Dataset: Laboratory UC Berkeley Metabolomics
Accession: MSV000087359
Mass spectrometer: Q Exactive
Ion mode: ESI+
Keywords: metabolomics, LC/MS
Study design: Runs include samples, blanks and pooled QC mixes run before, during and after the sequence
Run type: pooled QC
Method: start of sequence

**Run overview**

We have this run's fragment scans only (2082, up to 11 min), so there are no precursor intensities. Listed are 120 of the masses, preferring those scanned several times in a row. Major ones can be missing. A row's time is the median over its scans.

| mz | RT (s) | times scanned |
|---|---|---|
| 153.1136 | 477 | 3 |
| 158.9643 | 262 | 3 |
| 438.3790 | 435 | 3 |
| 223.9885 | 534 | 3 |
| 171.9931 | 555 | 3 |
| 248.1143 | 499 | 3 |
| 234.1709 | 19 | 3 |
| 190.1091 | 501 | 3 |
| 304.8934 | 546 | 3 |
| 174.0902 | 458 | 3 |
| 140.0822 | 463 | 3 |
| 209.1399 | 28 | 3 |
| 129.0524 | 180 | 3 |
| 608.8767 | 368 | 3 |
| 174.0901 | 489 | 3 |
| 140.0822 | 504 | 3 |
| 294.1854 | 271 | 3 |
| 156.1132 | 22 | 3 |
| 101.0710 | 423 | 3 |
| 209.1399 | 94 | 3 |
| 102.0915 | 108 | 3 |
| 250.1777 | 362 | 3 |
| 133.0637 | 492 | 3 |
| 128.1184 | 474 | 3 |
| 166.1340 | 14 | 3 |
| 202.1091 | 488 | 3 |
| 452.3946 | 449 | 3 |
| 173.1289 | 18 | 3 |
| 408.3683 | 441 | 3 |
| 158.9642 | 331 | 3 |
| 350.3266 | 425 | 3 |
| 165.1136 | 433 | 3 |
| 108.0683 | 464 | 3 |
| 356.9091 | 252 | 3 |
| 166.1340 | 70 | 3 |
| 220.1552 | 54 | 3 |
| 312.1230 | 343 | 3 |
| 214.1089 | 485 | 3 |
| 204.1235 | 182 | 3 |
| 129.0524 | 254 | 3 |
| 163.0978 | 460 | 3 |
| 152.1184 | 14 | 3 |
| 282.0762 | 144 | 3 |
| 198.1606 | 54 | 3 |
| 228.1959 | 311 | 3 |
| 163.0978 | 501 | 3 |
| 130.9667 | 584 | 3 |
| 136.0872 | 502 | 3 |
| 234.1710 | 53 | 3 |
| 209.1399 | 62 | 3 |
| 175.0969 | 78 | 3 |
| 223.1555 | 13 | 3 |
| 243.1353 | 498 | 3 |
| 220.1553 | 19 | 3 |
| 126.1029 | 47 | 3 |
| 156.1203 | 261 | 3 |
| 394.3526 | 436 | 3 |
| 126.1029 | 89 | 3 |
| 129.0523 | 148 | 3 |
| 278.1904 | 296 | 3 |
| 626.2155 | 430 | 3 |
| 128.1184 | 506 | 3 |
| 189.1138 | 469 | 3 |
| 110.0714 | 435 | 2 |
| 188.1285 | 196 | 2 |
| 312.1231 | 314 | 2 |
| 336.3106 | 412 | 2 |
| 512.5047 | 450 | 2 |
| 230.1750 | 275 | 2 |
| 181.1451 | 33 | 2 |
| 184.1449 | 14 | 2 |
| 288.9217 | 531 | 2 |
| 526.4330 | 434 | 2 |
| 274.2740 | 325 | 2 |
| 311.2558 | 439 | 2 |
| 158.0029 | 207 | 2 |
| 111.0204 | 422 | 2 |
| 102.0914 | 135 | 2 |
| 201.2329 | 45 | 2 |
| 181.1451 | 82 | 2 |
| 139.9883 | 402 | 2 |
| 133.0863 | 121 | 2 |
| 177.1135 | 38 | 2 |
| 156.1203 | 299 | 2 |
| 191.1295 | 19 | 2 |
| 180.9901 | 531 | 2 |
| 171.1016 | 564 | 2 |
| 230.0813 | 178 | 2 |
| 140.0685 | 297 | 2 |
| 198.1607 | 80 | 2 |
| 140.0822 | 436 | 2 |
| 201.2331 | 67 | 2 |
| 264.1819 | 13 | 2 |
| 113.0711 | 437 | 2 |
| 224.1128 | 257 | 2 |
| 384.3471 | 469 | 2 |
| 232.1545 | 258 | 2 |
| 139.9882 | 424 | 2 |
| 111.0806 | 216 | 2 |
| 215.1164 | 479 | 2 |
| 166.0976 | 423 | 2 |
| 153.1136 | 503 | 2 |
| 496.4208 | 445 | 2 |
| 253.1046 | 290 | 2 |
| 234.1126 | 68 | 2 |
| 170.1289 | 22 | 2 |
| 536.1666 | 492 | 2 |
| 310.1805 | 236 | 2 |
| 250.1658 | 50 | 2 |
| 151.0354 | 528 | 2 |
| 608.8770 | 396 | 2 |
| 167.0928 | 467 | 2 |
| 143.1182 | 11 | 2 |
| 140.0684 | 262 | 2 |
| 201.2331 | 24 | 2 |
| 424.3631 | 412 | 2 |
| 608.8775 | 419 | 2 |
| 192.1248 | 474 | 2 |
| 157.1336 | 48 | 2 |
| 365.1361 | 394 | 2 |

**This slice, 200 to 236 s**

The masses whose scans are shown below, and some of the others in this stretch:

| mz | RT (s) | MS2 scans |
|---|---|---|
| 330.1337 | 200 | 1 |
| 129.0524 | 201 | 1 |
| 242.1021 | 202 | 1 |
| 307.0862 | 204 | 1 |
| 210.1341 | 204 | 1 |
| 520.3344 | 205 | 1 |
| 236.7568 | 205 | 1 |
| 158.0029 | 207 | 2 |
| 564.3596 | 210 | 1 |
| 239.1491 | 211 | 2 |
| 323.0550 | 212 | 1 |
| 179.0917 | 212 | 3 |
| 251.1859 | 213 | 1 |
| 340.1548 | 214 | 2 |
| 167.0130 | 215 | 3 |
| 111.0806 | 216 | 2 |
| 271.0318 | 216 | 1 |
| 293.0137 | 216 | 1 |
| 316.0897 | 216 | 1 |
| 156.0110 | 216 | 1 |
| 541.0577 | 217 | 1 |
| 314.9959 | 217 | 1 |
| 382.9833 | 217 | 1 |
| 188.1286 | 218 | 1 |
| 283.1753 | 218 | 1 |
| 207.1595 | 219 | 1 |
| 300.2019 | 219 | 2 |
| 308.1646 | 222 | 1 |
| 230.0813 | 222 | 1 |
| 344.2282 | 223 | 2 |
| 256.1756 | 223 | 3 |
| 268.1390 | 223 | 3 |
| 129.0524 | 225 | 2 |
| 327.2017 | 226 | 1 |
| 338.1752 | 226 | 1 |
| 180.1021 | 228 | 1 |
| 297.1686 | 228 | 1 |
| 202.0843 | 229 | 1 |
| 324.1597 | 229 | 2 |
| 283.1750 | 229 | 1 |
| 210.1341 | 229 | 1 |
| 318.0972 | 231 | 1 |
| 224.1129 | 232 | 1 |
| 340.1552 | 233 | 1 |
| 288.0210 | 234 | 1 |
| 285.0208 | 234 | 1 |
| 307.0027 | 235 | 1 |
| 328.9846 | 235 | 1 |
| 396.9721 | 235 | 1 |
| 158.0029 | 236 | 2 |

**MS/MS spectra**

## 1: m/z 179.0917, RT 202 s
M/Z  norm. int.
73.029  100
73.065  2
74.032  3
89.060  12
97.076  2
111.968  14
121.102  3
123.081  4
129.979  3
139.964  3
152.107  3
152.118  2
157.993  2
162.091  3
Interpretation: Tentatively 2-[2-(2-hydroxyethoxy)ethoxy]ethyl formate, O=COCCOCCOCCO (C7H14O5, [M+H]+). (p = 0.51).
Ranked candidates for C7H14O5 [M+H]+: 2-[2-(2-hydroxyethoxy)ethoxy]ethyl formate, O=COCCOCCOCCO, p=0.51 | something else, p=0.49
Peaks: 73.029 C3H5O2+ | 89.060 C4H9O2+ (loss of C3H6O3)

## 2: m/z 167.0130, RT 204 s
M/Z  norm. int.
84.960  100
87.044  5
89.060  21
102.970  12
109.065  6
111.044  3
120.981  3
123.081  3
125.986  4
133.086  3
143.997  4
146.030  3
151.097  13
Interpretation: Reads as inorganic or metal-containing ion. (p = 0.80)

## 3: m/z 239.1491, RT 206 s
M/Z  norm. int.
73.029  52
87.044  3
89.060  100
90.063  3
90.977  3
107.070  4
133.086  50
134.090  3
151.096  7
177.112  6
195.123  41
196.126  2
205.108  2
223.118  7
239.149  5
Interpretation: The ion is C10H23O6+. (p = 1.00). Class: Organooxygen compounds. May be an in-source fragment.
Peaks: 73.029 C3H5O2+ | 89.060 C4H9O2+ | 133.086 C6H13O3+ | 151.096 C6H15O4+ (loss of C4H8O2) | 177.112 C8H17O4+ (loss of C2H6O2) | 195.123 C8H19O5+ (loss of C2H4O) | 223.118 C9H19O6+ (loss of CH4) | 239.149 C10H23O6+ precursor

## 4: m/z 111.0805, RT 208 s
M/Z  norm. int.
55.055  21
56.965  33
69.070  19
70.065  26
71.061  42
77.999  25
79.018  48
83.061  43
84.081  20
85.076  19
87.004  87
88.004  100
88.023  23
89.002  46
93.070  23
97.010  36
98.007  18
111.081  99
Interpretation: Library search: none. No formula scored well. Precursor loses H2O to 93.070, C2H2O to 69.070. Low-mass fragments fit 93.070 C7H9+, 83.061 C4H7N2+, 71.061 C3H7N2+, 70.065 C4H8N+, 69.070 C5H9+, 55.055 C4H7+. Commonly read as 70.065 (proline immonium), though other structures fit.

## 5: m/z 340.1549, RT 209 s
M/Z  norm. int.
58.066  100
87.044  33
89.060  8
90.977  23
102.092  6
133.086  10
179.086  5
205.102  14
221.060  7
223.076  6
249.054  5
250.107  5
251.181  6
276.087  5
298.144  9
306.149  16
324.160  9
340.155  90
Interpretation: Tentative composition C20H22NO4+. A better scan would help confirm this. (p = 0.77).
Ranked candidates for C20H21NO4 [M+H]+: COC1=CC=C2C3Cc4ccc(OC(C)=O)c5c4C2(CCN3C)C1O5, p=0.13 | COc1ccc2c3c1OC1C(OC(C)=O)=CC=C4C(C2)N(C)CCC431, p=0.08 | something else, p=0.79
Peaks: 58.066 C3H8N+ | 87.044 C4H7O2+ | 102.092 C5H12NO+ | 179.086 C14H11+ | 205.102 C16H13+ | 221.060 C15H9O2+ | 223.076 C15H11O2+ | 250.107 C13H16NO4+ (loss of C7H6) | 298.144 C18H20NO3+ (loss of C2H2O) | 340.155 C20H22NO4+ precursor

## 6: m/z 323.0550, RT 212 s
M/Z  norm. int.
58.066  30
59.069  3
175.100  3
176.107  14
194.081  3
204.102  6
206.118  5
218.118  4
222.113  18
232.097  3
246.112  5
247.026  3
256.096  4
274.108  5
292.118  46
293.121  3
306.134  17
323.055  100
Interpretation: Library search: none. No formula scored well. Low-mass fragments fit 58.066 C3H8N+.

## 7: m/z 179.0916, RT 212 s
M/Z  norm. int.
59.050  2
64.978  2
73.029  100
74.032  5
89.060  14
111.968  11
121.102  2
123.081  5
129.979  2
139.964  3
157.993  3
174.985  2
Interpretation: Tentatively 2-[2-(2-hydroxyethoxy)ethoxy]ethyl formate, O=COCCOCCOCCO (C7H14O5, [M+H]+). (p = 0.51).
Ranked candidates for C7H14O5 [M+H]+: 2-[2-(2-hydroxyethoxy)ethoxy]ethyl formate, O=COCCOCCOCCO, p=0.51 | something else, p=0.49
Peaks: 73.029 C3H5O2+ | 89.060 C4H9O2+ (loss of C3H6O3)

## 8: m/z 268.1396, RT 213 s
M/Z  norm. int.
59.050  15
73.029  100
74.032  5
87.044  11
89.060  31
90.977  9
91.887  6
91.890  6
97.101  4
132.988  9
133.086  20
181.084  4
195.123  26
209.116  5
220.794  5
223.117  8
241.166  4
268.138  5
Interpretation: Ion C10H22NO7+, likely [M+NH4]+ of C10H18O7; structure open. (p = 0.93).
Ranked candidates for C10H18O7 [M+NH4]+: 2-[2-[2-(2-formyloxyethoxy)ethoxy]ethoxy]ethyl formate, O=COCCOCCOCCOCCOC=O, p=0.39 | O=CC(=O)OCCOCCOCCOCCO (in silico), p=0.06 | something else, p=0.55
Peaks: 59.050 C3H7O+ | 73.029 C3H5O2+ | 87.044 C4H7O2+ | 89.060 C4H9O2+ | 97.101 C7H13+ | 133.086 C6H13O3+ | 195.123 C8H19O5+ (loss of C2H3NO2) | 223.117 C9H19O6+ (loss of CH3NO) | 268.138 C10H22NO7+ precursor

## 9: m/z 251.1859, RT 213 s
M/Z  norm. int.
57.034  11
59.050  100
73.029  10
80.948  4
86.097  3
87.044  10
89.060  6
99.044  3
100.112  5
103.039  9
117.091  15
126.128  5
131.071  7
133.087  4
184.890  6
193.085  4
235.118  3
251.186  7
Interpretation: Tentatively Tetrapropylene glycol, CC(O)COC(C)COC(C)COC(C)CO (C12H26O5, [M+H]+). (p = 0.63). Class: Organooxygen compounds.
Ranked candidates for C12H26O5 [M+H]+: Tetrapropylene glycol, CC(O)COC(C)COC(C)COC(C)CO, p=0.63 | CC(O)COC(C)COCC(C)OCC(C)O, p=0.03 | something else, p=0.34
Peaks: 57.034 C3H5O+ | 59.050 C3H7O+ | 73.029 C3H5O2+ | 87.044 C4H7O2+ | 89.060 C4H9O2+ | 103.039 C4H7O3+ | 117.091 C6H13O2+ | 131.071 C6H11O3+ | 251.186 C12H27O5+ precursor

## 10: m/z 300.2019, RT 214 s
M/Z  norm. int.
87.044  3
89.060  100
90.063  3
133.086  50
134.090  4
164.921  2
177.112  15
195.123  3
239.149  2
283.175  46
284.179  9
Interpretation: [M+NH4]+ of C12H26O7, probably Hexaethylene glycol, OCCOCCOCCOCCOCCOCCO. (p = 0.80). Class: Organooxygen compounds.
Ranked candidates for C12H26O7 [M+NH4]+: Hexaethylene glycol, OCCOCCOCCOCCOCCOCCO, p=0.80 | something else, p=0.20
Peaks: 89.060 C4H9O2+ (piece *CCOCCO) | 133.086 C6H13O3+ (piece *CCOCCOCCO) | 283.175 C12H27O7+ (loss of NH3)

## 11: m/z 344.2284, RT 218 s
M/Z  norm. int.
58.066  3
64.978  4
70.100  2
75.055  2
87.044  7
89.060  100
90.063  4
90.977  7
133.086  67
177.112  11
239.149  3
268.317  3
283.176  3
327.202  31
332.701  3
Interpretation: [M+NH4]+ of C14H30O8: heptaethylene glycol, OCCOCCOCCOCCOCCOCCOCCO. (p = 0.95). Class: Organooxygen compounds.
Ranked candidates for C14H30O8 [M+NH4]+: heptaethylene glycol, OCCOCCOCCOCCOCCOCCOCCO, p=0.95 | something else, p=0.05
Peaks: 87.044 C4H7O2+ | 89.060 C4H9O2+ (piece *CCOCCO) | 133.086 C6H13O3+ (piece *CCOCCOCCO) | 177.112 C8H17O4+ (piece *CCOCCOCCOCCO) | 327.202 C14H31O8+ (loss of NH3)

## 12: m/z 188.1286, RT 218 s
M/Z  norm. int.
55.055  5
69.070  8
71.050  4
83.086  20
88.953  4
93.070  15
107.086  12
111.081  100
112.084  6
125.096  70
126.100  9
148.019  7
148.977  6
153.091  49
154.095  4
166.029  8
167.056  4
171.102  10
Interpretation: Ion C9H18NO3+, likely [M+NH4]+ of C9H14O3; structure open. (p = 0.92). Class: Lactones.
Ranked candidates for C9H14O3 [M+NH4]+: 5-acetyl-4,4,5-trimethyloxolan-2-one, CC(=O)C1(C)OC(=O)CC1(C)C, p=0.06 | 7-acetyl-7-methyloxepan-2-one, CC(=O)C1(C)CCCCC(=O)O1, p=0.04 | something else, p=0.90
Peaks: 55.055 C4H7+ | 69.070 C5H9+ | 71.050 C4H7O+ | 83.086 C6H11+ | 93.070 C7H9+ | 107.086 C8H11+ | 111.081 C7H11O+ (loss of C2H7NO2) | 125.096 C8H13O+ (loss of CH5NO2) | 153.091 C9H13O2+ (loss of H2O + NH3) | 171.102 C9H15O3+ (loss of NH3)

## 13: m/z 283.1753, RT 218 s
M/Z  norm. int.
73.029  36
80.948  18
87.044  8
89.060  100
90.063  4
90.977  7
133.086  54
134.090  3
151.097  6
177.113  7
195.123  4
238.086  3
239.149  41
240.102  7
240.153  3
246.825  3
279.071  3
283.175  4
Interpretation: Level 3: C12H26O7 | [M+H]+ | Hexaethylene glycol or isomer | OCCOCCOCCOCCOCCOCCO.
Peaks: 87.044 C4H7O2+ | 89.060 C4H9O2+ | 133.086 C6H13O3+ | 151.097 C6H15O4+ | 177.113 C8H17O4+ | 195.123 C8H19O5+ (loss of C4H8O2) | 239.149 C10H23O6+ (loss of C2H4O) | 283.175 C12H27O7+ precursor

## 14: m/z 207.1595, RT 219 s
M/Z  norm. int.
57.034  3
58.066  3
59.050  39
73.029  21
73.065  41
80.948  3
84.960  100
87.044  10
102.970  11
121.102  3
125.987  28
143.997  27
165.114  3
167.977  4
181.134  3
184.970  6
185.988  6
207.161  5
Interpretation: Ion C10H23O4+, likely [M+H]+ of C10H22O4; structure open. Much of the strong signal is not assigned to this ion.

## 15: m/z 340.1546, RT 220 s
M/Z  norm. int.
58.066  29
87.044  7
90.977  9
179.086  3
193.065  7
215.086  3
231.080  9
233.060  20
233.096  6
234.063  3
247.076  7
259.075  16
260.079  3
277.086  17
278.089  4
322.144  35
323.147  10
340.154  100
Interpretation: Ion C20H22NO4+, likely [M+H]+ of C20H21NO4; structure open. (p = 0.93).
Peaks: 58.066 C3H8N+ | 87.044 C4H7O2+ | 179.086 C14H11+ | 193.065 C14H9O+ | 215.086 C17H11+ | 231.080 C17H11O+ | 233.096 C17H13O+ | 247.076 C17H11O2+ | 259.075 C18H11O2+ | 277.086 C18H13O3+ | 322.144 C20H20NO3+ (loss of H2O) | 340.154 C20H22NO4+ precursor

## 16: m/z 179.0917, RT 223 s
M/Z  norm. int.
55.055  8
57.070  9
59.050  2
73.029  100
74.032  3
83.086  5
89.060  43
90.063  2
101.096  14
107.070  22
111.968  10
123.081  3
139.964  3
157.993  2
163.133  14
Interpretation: Ion C7H15O5+, likely [M+H]+ of C7H14O5; structure open. (p = 0.92).
Ranked candidates for C7H14O5 [M+H]+: 2-[2-(2-hydroxyethoxy)ethoxy]ethyl formate, O=COCCOCCOCCO, p=0.51 | something else, p=0.49
Peaks: 55.055 C4H7+ | 57.070 C4H9+ | 73.029 C3H5O2+ | 83.086 C6H11+ (loss of CH4O5) | 89.060 C4H9O2+ (loss of C3H6O3) | 101.096 C6H13O+ (loss of CH2O4) | 107.070 C4H11O3+ (loss of C3H4O2)

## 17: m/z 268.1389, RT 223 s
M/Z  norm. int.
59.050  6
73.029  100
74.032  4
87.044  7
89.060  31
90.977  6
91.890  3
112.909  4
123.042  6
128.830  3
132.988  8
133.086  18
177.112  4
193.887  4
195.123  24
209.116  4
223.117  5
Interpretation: Ion C10H22NO7+, likely [M+NH4]+ of C10H18O7; structure open. (p = 0.95). Class: Carboxylic acids and derivatives.
Ranked candidates for C10H18O7 [M+NH4]+: 2-[2-[2-(2-formyloxyethoxy)ethoxy]ethoxy]ethyl formate, O=COCCOCCOCCOCCOC=O, p=0.40 | O=CC(=O)OCCOCCOCCOCCO (in silico), p=0.06 | something else, p=0.54
Peaks: 59.050 C3H7O+ | 73.029 C3H5O2+ | 87.044 C4H7O2+ | 89.060 C4H9O2+ | 133.086 C6H13O3+ | 195.123 C8H19O5+ (loss of C2H3NO2)

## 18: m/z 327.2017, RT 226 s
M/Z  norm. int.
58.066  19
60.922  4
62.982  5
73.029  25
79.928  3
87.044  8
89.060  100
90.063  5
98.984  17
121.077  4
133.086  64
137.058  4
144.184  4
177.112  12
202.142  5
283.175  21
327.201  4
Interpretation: [M+H]+ of C14H30O8, probably heptaethylene glycol, OCCOCCOCCOCCOCCOCCOCCO. (p = 0.83). Class: Organooxygen compounds.
Ranked candidates for C14H30O8 [M+H]+: heptaethylene glycol, OCCOCCOCCOCCOCCOCCOCCO, p=0.83 | something else, p=0.17
Peaks: 73.029 C3H5O2+ | 87.044 C4H7O2+ | 89.060 C4H9O2+ (piece *CCOCCO) | 133.086 C6H13O3+ (piece *CCOCCOCCO) | 177.112 C8H17O4+ (piece *CCOCCOCCOCCO) | 283.175 C12H27O7+ (loss of C2H4O) | 327.201 C14H31O8+ precursor

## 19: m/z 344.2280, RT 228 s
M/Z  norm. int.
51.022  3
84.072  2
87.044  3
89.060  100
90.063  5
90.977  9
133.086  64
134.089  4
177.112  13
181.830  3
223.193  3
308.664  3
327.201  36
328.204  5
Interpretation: [M+NH4]+ of C14H30O8: heptaethylene glycol, OCCOCCOCCOCCOCCOCCOCCO. (p = 0.95). Class: Organooxygen compounds.
Ranked candidates for C14H30O8 [M+NH4]+: heptaethylene glycol, OCCOCCOCCOCCOCCOCCOCCO, p=0.95 | something else, p=0.05
Peaks: 89.060 C4H9O2+ (piece *CCOCCO) | 133.086 C6H13O3+ (piece *CCOCCOCCO) | 177.112 C8H17O4+ (piece *CCOCCOCCOCCO) | 327.201 C14H31O8+ (loss of NH3)

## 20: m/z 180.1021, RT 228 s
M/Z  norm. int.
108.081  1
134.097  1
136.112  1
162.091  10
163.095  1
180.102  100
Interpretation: Ion C10H14NO2+, likely [M+H]+ of C10H13NO2; structure open. (p = 0.92).
Peaks: 108.081 C7H10N+ (loss of C3H4O2) | 134.097 C9H12N+ (loss of CH2O2) | 136.112 C9H14N+ (loss of CO2) | 162.091 C10H12NO+ (loss of H2O) | 180.102 C10H14NO2+ precursor

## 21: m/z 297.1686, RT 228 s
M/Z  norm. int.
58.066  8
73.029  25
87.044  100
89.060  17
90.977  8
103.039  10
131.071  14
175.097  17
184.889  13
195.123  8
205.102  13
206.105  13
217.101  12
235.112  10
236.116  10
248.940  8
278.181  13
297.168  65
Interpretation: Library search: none. Candidate ion formulas, none certain: C16H25O5+, score 0.09. Precursor loses C3H9NO2 to 206.105. Low-mass fragments fit 131.071 C6H11O3+, 103.039 C4H7O3+, 89.060 C4H9O2+, 87.044 C4H7O2+, 73.029 C3H5O2+, 58.066 C3H8N+. Commonly read as 89.060 (polyethylene glycol unit), though other structures fit.

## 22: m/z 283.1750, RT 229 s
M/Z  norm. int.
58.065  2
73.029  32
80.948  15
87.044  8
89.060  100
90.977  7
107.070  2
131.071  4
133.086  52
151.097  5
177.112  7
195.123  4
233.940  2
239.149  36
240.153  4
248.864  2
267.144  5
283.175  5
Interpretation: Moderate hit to Hexaethylene glycol, OCCOCCOCCOCCOCCOCCO; C12H26O7 as [M+H]+. The formula is firmer than the structure.
Peaks: 87.044 C4H7O2+ | 89.060 C4H9O2+ | 133.086 C6H13O3+ | 151.097 C6H15O4+ | 177.112 C8H17O4+ | 195.123 C8H19O5+ (loss of C4H8O2) | 239.149 C10H23O6+ (loss of C2H4O) | 283.175 C12H27O7+ precursor

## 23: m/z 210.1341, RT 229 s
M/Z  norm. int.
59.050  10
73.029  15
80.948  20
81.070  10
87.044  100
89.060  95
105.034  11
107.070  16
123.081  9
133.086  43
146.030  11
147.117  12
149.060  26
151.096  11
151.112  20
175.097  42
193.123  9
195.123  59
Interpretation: Ion C8H20NO5+, likely [M+NH4]+ of C8H16O5; structure open. (p = 0.91).
Peaks: 59.050 C3H7O+ | 73.029 C3H5O2+ | 81.070 C6H9+ | 87.044 C4H7O2+ | 89.060 C4H9O2+ | 105.034 C7H5O+ | 107.070 C4H11O3+ | 133.086 C6H13O3+ (loss of C2H7NO2) | 151.096 C6H15O4+ (loss of C2H5NO) | 175.097 C8H15O4+ (loss of H2O + NH3)

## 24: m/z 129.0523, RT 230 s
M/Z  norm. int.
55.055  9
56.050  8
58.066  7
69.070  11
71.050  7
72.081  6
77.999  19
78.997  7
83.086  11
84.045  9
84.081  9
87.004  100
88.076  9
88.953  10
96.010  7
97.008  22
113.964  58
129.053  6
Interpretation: Ion C4H10NaO3+, likely [M+Na]+ of C4H10O3; structure open. Much of the strong signal is not assigned to this ion.

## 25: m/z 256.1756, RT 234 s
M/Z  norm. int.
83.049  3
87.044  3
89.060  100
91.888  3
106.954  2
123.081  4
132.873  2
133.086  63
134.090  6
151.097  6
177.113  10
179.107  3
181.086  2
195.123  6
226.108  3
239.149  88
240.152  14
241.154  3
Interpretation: [M+NH4]+ of C10H22O6: pentaethylene glycol, OCCOCCOCCOCCOCCO. (p = 0.90). Class: Organooxygen compounds.
Ranked candidates for C10H22O6 [M+NH4]+: pentaethylene glycol, OCCOCCOCCOCCOCCO, p=0.90 | something else, p=0.10
Peaks: 89.060 C4H9O2+ (piece *CCOCCO) | 133.086 C6H13O3+ (piece *CCOCCOCCO) | 151.097 C6H15O4+ (piece *OCCOCCOCCO) | 177.113 C8H17O4+ (piece *CCOCCOCCOCCO) | 195.123 C8H19O5+ (piece *OCCOCCOCCOCCO) | 239.149 C10H23O6+ (loss of NH3)

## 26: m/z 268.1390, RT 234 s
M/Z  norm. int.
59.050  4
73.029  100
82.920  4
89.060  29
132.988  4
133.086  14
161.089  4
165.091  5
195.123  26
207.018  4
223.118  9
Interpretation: Ion C10H22NO7+, likely [M+NH4]+ of C10H18O7; structure open. (p = 0.96). Class: Carboxylic acids and derivatives.
Ranked candidates for C10H18O7 [M+NH4]+: 2-[2-[2-(2-formyloxyethoxy)ethoxy]ethoxy]ethyl formate, O=COCCOCCOCCOCCOC=O, p=0.40 | O=CC(=O)OCCOCCOCCOCCO (in silico), p=0.06 | something else, p=0.54
Peaks: 73.029 C3H5O2+ | 89.060 C4H9O2+ | 133.086 C6H13O3+ | 195.123 C8H19O5+ (loss of C2H3NO2) | 223.118 C9H19O6+ (loss of CH3NO)

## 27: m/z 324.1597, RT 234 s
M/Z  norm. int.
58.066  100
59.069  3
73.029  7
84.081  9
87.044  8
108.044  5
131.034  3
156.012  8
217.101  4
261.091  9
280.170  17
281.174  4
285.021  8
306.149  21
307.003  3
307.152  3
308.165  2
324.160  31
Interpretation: Ion C20H22NO3+, likely [M+H]+ of C20H21NO3; structure open. (p = 0.74).
Ranked candidates for C20H21NO3 [M+H]+: CN(C)CCC=C1c2ccccc2COc2ccc(C(=O)O)cc21, p=0.40 | something else, p=0.60
Peaks: 58.066 C3H8N+ | 73.029 C3H5O2+ | 84.081 C5H10N+ | 87.044 C4H7O2+ | 108.044 C6H6NO+ | 261.091 C18H13O2+ | 280.170 C19H22NO+ (loss of CO2) | 306.149 C20H20NO2+ (loss of H2O) | 324.160 C20H22NO3+ precursor

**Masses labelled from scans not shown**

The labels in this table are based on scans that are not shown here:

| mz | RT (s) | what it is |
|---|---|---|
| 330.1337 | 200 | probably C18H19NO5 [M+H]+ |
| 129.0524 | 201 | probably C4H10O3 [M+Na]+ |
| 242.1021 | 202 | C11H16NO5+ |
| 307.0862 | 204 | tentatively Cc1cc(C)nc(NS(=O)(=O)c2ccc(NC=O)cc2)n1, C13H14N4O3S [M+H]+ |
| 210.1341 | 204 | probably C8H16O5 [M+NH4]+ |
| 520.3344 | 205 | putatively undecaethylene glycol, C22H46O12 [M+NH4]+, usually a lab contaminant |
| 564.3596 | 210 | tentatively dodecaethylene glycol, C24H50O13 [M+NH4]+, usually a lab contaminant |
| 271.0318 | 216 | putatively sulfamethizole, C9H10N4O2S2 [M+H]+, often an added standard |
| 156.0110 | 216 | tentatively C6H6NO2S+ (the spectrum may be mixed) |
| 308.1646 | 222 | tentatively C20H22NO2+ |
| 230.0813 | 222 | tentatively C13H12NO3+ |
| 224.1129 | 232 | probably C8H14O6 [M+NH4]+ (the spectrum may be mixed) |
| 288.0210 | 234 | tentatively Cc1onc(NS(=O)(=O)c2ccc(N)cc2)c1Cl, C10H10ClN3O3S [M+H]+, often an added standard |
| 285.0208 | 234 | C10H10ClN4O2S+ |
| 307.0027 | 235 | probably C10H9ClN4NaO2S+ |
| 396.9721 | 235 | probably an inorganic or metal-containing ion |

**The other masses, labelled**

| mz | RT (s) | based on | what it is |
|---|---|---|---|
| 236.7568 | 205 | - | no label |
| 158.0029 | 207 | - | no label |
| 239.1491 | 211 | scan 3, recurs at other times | C10H23O6+ (perhaps background, or a peak's tail) |
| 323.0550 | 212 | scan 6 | no label |
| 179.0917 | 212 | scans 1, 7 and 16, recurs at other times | tentatively 2-[2-(2-hydroxyethoxy)ethoxy]ethyl formate, C7H14O5 [M+H]+, usually a lab contaminant (perhaps background, or a peak's tail) |
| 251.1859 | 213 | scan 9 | tentatively Tetrapropylene glycol, C12H26O5 [M+H]+, usually a lab contaminant |
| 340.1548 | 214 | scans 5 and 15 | probably C20H21NO4 [M+H]+ |
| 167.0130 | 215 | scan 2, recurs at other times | probably an inorganic or metal-containing ion (perhaps background, or a peak's tail) |
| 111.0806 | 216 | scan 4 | no label |
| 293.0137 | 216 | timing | probably [M+Na]+ of the molecule that gives 271.0318 (putatively sulfamethizole), often an added standard |
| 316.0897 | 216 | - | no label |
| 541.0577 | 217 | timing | probably [2M+H]+ of the molecule that gives 271.0318 (putatively sulfamethizole), often an added standard |
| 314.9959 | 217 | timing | probably [M+2Na-H]+ of the molecule that gives 271.0318 (putatively sulfamethizole), often an added standard |
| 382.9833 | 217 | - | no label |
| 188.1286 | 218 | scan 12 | probably C9H14O3 [M+NH4]+ |
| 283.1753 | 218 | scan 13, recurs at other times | tentatively Hexaethylene glycol or an isomer, C12H26O7 [M+H]+, usually a lab contaminant (perhaps background, or a peak's tail) |
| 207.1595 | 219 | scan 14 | probably C10H22O4 [M+H]+ (the spectrum may be mixed) |
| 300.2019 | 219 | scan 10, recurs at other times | likely Hexaethylene glycol, C12H26O7 [M+NH4]+, usually a lab contaminant (perhaps background, or a peak's tail) |
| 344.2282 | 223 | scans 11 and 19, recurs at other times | heptaethylene glycol, C14H30O8 [M+NH4]+, usually a lab contaminant (perhaps background, or a peak's tail) |
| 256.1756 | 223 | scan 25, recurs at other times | pentaethylene glycol, C10H22O6 [M+NH4]+, usually a lab contaminant (perhaps background, or a peak's tail) |
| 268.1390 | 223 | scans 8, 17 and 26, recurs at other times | probably C10H18O7 [M+NH4]+ (perhaps background, or a peak's tail) |
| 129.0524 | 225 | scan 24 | probably C4H10O3 [M+Na]+ (the spectrum may be mixed) |
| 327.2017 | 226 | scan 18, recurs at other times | likely heptaethylene glycol, C14H30O8 [M+H]+, usually a lab contaminant (perhaps background, or a peak's tail) |
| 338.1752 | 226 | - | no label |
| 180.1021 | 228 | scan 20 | probably C10H13NO2 [M+H]+ |
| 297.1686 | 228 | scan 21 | no label |
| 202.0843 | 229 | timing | probably [M+Na]+ of the molecule that gives 180.1021 (C10H13NO2) |
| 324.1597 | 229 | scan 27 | probably C20H21NO3 [M+H]+ |
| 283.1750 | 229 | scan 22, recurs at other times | tentatively Hexaethylene glycol or an isomer, C12H26O7 [M+H]+, usually a lab contaminant (perhaps background, or a peak's tail) |
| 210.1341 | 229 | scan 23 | probably C8H16O5 [M+NH4]+ |
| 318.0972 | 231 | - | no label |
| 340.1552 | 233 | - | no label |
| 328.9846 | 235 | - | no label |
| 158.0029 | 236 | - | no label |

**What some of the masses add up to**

- At 216 s, 4 masses probably come from one molecule, putatively sulfamethizole (C9H10N4O2S2), often an added standard: 271.0318 [M+H]+, 293.0137 [M+Na]+, 314.9959 [M+2Na-H]+ and 541.0577 [2M+H]+.
- At 228 s, 2 masses probably come from one molecule, C10H13NO2: 180.1021 [M+H]+ and 202.0843 [M+Na]+.